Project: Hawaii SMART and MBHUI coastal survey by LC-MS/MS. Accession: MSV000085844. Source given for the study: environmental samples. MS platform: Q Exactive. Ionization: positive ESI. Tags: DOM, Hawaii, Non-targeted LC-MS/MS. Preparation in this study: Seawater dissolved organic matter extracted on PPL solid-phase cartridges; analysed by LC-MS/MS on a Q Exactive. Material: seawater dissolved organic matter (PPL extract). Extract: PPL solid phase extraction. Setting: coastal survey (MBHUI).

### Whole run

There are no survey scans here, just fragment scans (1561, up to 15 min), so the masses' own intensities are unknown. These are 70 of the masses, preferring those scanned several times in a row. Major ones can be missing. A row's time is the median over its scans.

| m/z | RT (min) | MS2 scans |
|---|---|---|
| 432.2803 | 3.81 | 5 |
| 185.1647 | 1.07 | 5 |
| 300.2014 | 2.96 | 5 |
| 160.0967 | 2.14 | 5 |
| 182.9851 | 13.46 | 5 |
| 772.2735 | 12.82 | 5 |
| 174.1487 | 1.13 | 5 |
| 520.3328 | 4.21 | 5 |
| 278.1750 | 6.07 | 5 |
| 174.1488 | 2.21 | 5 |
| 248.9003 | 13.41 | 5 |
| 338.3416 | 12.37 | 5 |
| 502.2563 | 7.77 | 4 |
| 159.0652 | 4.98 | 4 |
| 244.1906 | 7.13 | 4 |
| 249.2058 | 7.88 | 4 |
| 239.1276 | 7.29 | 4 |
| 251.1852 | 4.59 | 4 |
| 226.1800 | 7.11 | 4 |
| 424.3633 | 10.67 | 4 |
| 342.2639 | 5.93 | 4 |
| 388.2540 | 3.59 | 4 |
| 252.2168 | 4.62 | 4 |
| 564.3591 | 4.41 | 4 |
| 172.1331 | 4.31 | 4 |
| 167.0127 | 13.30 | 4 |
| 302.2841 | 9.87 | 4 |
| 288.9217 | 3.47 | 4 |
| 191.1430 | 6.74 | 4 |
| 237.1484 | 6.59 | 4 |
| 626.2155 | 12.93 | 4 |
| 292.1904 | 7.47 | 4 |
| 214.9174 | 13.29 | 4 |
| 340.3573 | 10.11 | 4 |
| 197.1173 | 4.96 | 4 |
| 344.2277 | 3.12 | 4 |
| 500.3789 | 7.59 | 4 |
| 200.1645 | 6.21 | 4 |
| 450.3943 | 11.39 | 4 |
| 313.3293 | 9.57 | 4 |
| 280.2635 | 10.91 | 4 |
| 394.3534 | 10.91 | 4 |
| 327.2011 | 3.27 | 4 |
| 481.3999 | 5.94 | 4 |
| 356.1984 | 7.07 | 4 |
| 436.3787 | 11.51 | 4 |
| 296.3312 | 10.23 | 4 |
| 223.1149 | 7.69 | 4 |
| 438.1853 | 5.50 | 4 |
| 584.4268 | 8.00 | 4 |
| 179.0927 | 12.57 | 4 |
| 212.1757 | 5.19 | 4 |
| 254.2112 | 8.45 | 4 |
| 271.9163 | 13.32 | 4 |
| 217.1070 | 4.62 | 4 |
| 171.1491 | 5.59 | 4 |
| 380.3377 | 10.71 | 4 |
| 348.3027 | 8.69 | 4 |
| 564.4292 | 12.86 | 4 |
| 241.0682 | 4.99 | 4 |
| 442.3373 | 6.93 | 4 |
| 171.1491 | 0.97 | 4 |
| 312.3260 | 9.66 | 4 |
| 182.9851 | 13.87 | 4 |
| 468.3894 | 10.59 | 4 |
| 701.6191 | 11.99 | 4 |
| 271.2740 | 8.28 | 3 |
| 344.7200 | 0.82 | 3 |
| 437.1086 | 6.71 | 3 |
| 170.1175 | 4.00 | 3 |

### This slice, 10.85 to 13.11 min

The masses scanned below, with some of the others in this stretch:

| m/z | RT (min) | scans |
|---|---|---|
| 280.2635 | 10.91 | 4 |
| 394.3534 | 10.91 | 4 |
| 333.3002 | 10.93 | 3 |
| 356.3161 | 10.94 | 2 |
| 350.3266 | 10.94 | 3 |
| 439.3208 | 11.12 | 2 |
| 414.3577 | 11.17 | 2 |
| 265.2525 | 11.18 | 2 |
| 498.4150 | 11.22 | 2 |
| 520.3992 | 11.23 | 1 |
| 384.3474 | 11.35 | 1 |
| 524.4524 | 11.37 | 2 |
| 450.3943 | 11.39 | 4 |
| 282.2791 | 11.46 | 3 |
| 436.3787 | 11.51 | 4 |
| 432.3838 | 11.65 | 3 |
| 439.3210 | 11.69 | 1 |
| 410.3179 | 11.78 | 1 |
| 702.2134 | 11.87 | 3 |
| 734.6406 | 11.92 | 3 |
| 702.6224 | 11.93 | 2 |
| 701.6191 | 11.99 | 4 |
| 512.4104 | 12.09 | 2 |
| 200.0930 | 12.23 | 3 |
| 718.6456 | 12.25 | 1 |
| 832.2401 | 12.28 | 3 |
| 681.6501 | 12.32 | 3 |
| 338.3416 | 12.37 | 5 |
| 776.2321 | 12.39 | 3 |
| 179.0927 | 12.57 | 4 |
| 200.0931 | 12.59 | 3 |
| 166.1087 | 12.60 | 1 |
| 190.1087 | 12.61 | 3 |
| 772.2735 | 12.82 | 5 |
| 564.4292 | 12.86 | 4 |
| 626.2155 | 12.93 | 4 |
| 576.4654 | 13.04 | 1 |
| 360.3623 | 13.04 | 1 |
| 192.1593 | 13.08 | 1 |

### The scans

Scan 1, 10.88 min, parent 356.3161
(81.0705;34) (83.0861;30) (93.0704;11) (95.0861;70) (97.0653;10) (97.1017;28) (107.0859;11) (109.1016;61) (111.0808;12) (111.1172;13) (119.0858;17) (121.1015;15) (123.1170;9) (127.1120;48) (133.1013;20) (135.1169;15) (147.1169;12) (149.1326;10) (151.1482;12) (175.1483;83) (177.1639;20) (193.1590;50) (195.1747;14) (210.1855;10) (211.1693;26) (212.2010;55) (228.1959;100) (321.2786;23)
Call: Ion formula C21H42NO3+; adduct and structure open. Estimated probability 0.94.
Annotated peaks:
m/z 321.2786 C21H37O2+
m/z 228.1959 C13H26NO2+
m/z 212.2010 C13H26NO+
m/z 211.1693 C13H23O2+
m/z 210.1855 C13H24NO+
m/z 195.1747 C13H23O+
m/z 193.1590 C13H21O+
m/z 177.1639 C13H21+
m/z 175.1483 C13H19+
m/z 151.1482 C11H19+
m/z 149.1326 C11H17+
m/z 147.1169 C11H15+
m/z 135.1169 C10H15+
m/z 133.1013 C10H13+
m/z 127.1120 C8H15O+
m/z 123.1170 C9H15+
m/z 121.1015 C9H13+
m/z 119.0858 C9H11+
m/z 111.1172 C8H15+
m/z 111.0808 C7H11O+
m/z 109.1016 C8H13+
m/z 107.0859 C8H11+
m/z 97.1017 C7H13+
m/z 97.0653 C6H9O+
m/z 95.0861 C7H11+
m/z 93.0704 C7H9+
m/z 83.0861 C6H11+
m/z 81.0705 C6H9+

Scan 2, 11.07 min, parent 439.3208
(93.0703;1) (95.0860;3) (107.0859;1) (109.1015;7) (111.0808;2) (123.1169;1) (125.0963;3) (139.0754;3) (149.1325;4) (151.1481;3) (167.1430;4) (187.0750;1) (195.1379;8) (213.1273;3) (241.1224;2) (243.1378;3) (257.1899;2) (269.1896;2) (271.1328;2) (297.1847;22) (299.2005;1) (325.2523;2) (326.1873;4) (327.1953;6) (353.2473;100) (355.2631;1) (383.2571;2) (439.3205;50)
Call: Ion formula C29H43O3+; adduct and structure open. Estimated probability 0.97.
Annotated peaks:
m/z 439.3205 precursor
m/z 353.2473 C24H33O2+
m/z 327.1953 C21H27O3+
m/z 195.1379 C12H19O2+
m/z 109.1015 C8H13+

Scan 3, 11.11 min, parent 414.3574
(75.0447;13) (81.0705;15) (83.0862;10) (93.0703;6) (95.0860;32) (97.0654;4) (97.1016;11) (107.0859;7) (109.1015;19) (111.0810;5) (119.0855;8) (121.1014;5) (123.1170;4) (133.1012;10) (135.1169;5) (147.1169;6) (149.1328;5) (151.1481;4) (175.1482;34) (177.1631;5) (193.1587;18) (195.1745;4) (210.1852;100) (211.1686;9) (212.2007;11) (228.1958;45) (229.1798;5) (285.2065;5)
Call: Tentative composition C24H48NO4+. Estimated probability 0.85.
Annotated peaks:
m/z 285.2065 C16H29O4+
m/z 229.1798 C13H25O3+
m/z 228.1958 C13H26NO2+
m/z 212.2007 C13H26NO+
m/z 210.1852 C13H24NO+
m/z 195.1745 C13H23O+
m/z 193.1587 C13H21O+
m/z 175.1482 C13H19+
m/z 151.1481 C11H19+
m/z 149.1328 C11H17+
m/z 147.1169 C11H15+
m/z 135.1169 C10H15+
m/z 133.1012 C10H13+
m/z 121.1014 C9H13+
m/z 119.0855 C9H11+
m/z 111.0810 C7H11O+
m/z 109.1015 C8H13+
m/z 107.0859 C8H11+
m/z 97.1016 C7H13+
m/z 95.0860 C7H11+
m/z 93.0703 C7H9+
m/z 83.0862 C6H11+
m/z 81.0705 C6H9+
m/z 75.0447 C3H7O2+

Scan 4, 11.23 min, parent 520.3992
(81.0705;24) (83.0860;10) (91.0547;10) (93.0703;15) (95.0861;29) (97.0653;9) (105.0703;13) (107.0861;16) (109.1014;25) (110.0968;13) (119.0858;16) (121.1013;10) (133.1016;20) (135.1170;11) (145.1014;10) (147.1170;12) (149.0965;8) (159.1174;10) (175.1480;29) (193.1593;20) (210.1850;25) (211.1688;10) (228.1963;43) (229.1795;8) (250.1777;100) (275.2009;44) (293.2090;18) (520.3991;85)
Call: Tentative composition C31H54NO5+. Estimated probability 0.61.
Annotated peaks:
m/z 520.3991 precursor
m/z 275.2009 C18H27O2+
m/z 229.1795 C13H25O3+
m/z 228.1963 C13H26NO2+
m/z 210.1850 C13H24NO+
m/z 193.1593 C13H21O+
m/z 175.1480 C13H19+
m/z 159.1174 C12H15+
m/z 149.0965 C10H13O+
m/z 147.1170 C11H15+
m/z 145.1014 C11H13+
m/z 135.1170 C10H15+
m/z 133.1016 C10H13+
m/z 121.1013 C9H13+
m/z 119.0858 C9H11+
m/z 110.0968 C7H12N+
m/z 109.1014 C8H13+
m/z 107.0861 C8H11+
m/z 105.0703 C8H9+
m/z 97.0653 C6H9O+
m/z 95.0861 C7H11+
m/z 93.0703 C7H9+
m/z 91.0547 C7H7+
m/z 83.0860 C6H11+
m/z 81.0705 C6H9+

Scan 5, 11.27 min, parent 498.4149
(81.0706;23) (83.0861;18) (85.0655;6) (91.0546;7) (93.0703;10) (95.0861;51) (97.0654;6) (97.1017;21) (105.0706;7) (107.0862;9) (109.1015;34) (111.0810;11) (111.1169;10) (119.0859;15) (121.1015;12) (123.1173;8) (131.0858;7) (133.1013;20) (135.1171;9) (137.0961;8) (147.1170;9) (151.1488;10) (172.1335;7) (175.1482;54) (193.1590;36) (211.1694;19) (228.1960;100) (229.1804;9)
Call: Level 4: C29H56NO5+.
Annotated peaks:
m/z 229.1804 C13H25O3+
m/z 228.1960 C13H26NO2+
m/z 211.1694 C13H23O2+
m/z 193.1590 C13H21O+
m/z 175.1482 C13H19+
m/z 172.1335 C9H18NO2+
m/z 151.1488 C11H19+
m/z 147.1170 C11H15+
m/z 137.0961 C9H13O+
m/z 135.1171 C10H15+
m/z 133.1013 C10H13+
m/z 131.0858 C10H11+
m/z 123.1173 C9H15+
m/z 121.1015 C9H13+
m/z 119.0859 C9H11+
m/z 111.1169 C8H15+
m/z 111.0810 C7H11O+
m/z 109.1015 C8H13+
m/z 107.0862 C8H11+
m/z 105.0706 C8H9+
m/z 97.1017 C7H13+
m/z 97.0654 C6H9O+
m/z 95.0861 C7H11+
m/z 93.0703 C7H9+
m/z 91.0546 C7H7+
m/z 85.0655 C5H9O+
m/z 83.0861 C6H11+
m/z 81.0706 C6H9+

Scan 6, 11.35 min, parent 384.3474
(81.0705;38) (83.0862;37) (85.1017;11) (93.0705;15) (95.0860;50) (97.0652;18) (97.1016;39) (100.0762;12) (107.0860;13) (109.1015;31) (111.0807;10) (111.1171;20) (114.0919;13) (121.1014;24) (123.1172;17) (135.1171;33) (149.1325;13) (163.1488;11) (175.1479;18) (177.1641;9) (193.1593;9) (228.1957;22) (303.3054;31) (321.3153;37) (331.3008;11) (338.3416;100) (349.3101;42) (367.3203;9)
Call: C23H46NO3+; most likely C23H45NO3 as [M+H]+. No structure assigned. Estimated probability 0.95.
Candidates for C23H45NO3 [M+H]+, with the chance of each:
23-amino-23-oxotricosanoic acid, NC(=O)CCCCCCCCCCCCCCCCCCCCCC(=O)O: 0.14
other: 0.86
Annotated peaks:
m/z 349.3101 C23H41O2+
m/z 338.3416 C22H44NO+
m/z 331.3008 C23H39O+
m/z 321.3153 C22H41O+
m/z 303.3054 C22H39+
m/z 228.1957 C13H26NO2+
m/z 193.1593 C13H21O+
m/z 177.1641 C13H21+
m/z 175.1479 C13H19+
m/z 163.1488 C12H19+
m/z 149.1325 C11H17+
m/z 135.1171 C10H15+
m/z 123.1172 C9H15+
m/z 121.1014 C9H13+
m/z 114.0919 C6H12NO+
m/z 111.1171 C8H15+
m/z 111.0807 C7H11O+
m/z 109.1015 C8H13+
m/z 107.0860 C8H11+
m/z 100.0762 C5H10NO+
m/z 97.1016 C7H13+
m/z 97.0652 C6H9O+
m/z 95.0860 C7H11+
m/z 93.0705 C7H9+
m/z 85.1017 C6H13+
m/z 83.0862 C6H11+
m/z 81.0705 C6H9+

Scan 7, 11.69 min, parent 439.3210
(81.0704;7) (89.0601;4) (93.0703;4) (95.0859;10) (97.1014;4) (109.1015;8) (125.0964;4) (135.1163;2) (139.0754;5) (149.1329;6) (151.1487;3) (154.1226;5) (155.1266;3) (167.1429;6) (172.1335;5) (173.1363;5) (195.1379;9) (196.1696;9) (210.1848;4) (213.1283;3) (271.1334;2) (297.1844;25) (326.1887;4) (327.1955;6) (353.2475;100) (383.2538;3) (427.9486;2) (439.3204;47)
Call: Ion formula C29H43O3+; adduct and structure open. Estimated probability 0.97.
Annotated peaks:
m/z 439.3204 precursor
m/z 353.2475 C24H33O2+
m/z 327.1955 C21H27O3+
m/z 195.1379 C12H19O2+
m/z 167.1429 C11H19O+
m/z 149.1329 C11H17+
m/z 139.0754 C8H11O2+
m/z 109.1015 C8H13+
m/z 95.0859 C7H11+
m/z 93.0703 C7H9+
m/z 81.0704 C6H9+

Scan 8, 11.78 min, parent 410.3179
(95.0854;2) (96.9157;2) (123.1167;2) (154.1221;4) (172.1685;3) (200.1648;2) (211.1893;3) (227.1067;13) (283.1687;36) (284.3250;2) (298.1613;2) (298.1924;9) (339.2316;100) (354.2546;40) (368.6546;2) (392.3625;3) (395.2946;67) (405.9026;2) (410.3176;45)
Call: Candidate ion formulas, none certain: C26H40N3O+ 0.11. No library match.

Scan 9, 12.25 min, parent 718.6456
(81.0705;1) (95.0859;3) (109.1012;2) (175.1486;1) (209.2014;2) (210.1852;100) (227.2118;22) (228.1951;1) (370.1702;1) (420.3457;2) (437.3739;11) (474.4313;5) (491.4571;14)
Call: Tentative composition C44H84N3O4+. This ion alone may not settle the call. Estimated probability 0.68.
Annotated peaks:
m/z 491.4571 C31H59N2O2+
m/z 474.4313 C31H56NO2+
m/z 437.3739 C26H49N2O3+
m/z 227.2118 C13H27N2O+
m/z 210.1852 C13H24NO+

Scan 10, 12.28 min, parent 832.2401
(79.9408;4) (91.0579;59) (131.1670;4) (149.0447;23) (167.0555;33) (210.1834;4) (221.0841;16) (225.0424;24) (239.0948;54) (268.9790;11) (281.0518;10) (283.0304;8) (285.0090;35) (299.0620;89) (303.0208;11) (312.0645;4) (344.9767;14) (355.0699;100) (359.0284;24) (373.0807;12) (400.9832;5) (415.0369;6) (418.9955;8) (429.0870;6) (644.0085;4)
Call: Likely siloxane background ion. Estimated probability 0.95.

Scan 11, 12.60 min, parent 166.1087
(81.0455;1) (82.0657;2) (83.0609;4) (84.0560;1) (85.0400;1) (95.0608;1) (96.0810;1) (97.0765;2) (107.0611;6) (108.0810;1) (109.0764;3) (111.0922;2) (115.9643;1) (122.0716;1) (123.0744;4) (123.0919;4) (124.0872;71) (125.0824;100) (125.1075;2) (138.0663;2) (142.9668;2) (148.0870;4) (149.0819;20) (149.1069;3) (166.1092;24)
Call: Ion formula C7H12N5+; adduct and structure open. Estimated probability 1.00.
Annotated peaks:
m/z 166.1092 precursor
m/z 149.0819 C7H9N4+
m/z 125.0824 C5H9N4+
m/z 124.0872 C6H10N3+
m/z 107.0611 C6H7N2+
m/z 83.0609 C4H7N2+

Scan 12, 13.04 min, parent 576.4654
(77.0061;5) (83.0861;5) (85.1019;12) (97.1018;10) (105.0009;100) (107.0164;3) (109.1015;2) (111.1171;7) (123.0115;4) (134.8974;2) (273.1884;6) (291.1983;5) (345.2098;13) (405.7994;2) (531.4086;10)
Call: Ion formula C32H66NO5S+; adduct and structure open. Estimated probability 0.96. Likely class: Carboxylic acids and derivatives.
Annotated peaks:
m/z 531.4086 C30H59O5S+
m/z 273.1884 C15H29O2S+
m/z 123.0115 C3H7O3S+
m/z 111.1171 C8H15+
m/z 105.0009 C3H5O2S+
m/z 97.1018 C7H13+
m/z 85.1019 C6H13+
m/z 83.0861 C6H11+
m/z 77.0061 C2H5OS+

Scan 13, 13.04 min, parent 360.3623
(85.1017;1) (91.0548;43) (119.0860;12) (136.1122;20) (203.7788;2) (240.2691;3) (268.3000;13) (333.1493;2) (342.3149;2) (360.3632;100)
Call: Ion formula C25H46N+; adduct and structure open. Estimated probability 1.00.
Annotated peaks:
m/z 360.3632 precursor
m/z 268.3000 C18H38N+
m/z 240.2691 C16H34N+
m/z 136.1122 C9H14N+
m/z 119.0860 C9H11+
m/z 91.0548 C7H7+

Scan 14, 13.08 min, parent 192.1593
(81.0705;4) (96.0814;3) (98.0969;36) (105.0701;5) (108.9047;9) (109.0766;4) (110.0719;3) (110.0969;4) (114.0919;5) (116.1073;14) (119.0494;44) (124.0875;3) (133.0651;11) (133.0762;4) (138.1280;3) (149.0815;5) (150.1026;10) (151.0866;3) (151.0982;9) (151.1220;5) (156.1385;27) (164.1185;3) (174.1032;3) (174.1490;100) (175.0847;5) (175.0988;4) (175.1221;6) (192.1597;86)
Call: Tentative composition C9H22NO3+. The call may need more than this one scan. Estimated probability 0.71.
Candidates for C9H21NO3 [M+H]+, with the chance of each:
Triisopropanolamine, CC(O)CN(CC(C)O)CC(C)O: 0.45
other: 0.55
Annotated peaks:
m/z 192.1597 precursor
m/z 174.1490 C9H20NO2+
m/z 156.1385 C9H18NO+
m/z 116.1073 C6H14NO+
m/z 114.0919 C6H12NO+
m/z 105.0701 C8H9+
m/z 98.0969 C6H12N+

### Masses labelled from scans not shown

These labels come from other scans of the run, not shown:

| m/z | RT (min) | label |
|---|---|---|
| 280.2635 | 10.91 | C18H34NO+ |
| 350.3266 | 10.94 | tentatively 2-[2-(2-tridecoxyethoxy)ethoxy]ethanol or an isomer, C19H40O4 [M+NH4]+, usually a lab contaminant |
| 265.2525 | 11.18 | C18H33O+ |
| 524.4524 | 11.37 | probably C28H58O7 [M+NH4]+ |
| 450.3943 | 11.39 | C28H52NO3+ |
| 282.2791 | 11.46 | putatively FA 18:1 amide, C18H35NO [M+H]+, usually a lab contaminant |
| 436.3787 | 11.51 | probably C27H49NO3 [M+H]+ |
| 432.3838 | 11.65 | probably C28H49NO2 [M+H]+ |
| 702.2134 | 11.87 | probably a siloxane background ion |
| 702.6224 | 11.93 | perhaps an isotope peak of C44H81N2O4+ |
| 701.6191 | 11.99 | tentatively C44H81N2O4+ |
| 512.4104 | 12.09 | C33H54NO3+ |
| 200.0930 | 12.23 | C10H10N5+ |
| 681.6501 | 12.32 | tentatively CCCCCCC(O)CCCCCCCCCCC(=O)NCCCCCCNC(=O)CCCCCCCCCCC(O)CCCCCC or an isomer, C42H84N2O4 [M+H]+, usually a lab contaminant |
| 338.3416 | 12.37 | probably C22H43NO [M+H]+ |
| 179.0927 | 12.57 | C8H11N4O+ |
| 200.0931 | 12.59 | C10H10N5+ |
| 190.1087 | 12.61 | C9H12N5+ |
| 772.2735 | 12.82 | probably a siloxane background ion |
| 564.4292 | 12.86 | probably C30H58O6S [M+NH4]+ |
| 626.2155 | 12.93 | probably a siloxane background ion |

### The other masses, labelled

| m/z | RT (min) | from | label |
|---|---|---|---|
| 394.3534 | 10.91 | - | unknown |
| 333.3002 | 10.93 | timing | probably [M+H]+ of the molecule that gives 350.3266 (tentatively 2-[2-(2-tridecoxyethoxy)ethoxy]ethanol or an isomer), usually a lab contaminant |
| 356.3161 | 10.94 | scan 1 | C21H42NO3+ |
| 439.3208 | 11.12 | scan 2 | C29H43O3+ |
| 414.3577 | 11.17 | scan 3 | tentatively C24H48NO4+ |
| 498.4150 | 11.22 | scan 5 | C29H56NO5+ |
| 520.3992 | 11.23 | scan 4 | tentatively C31H54NO5+ |
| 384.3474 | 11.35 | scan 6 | probably C23H45NO3 [M+H]+ |
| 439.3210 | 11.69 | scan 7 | C29H43O3+ |
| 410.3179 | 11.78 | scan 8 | unknown |
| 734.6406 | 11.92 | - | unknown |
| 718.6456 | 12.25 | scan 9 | tentatively C44H84N3O4+ |
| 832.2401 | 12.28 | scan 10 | probably a siloxane background ion |
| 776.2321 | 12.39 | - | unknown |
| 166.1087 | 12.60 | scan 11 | C7H12N5+ |
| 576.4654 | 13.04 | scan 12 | C32H66NO5S+ |
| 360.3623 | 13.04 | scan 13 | C25H46N+ |
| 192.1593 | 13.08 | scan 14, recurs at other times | tentatively C9H22NO3+ (perhaps background, or a peak's tail) |

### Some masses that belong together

- At 10.94 min, 2 masses probably come from one molecule, tentatively 2-[2-(2-tridecoxyethoxy)ethoxy]ethanol or an isomer (C19H40O4), usually a lab contaminant: 350.3266 [M+NH4]+ and 333.3002 [M+H]+.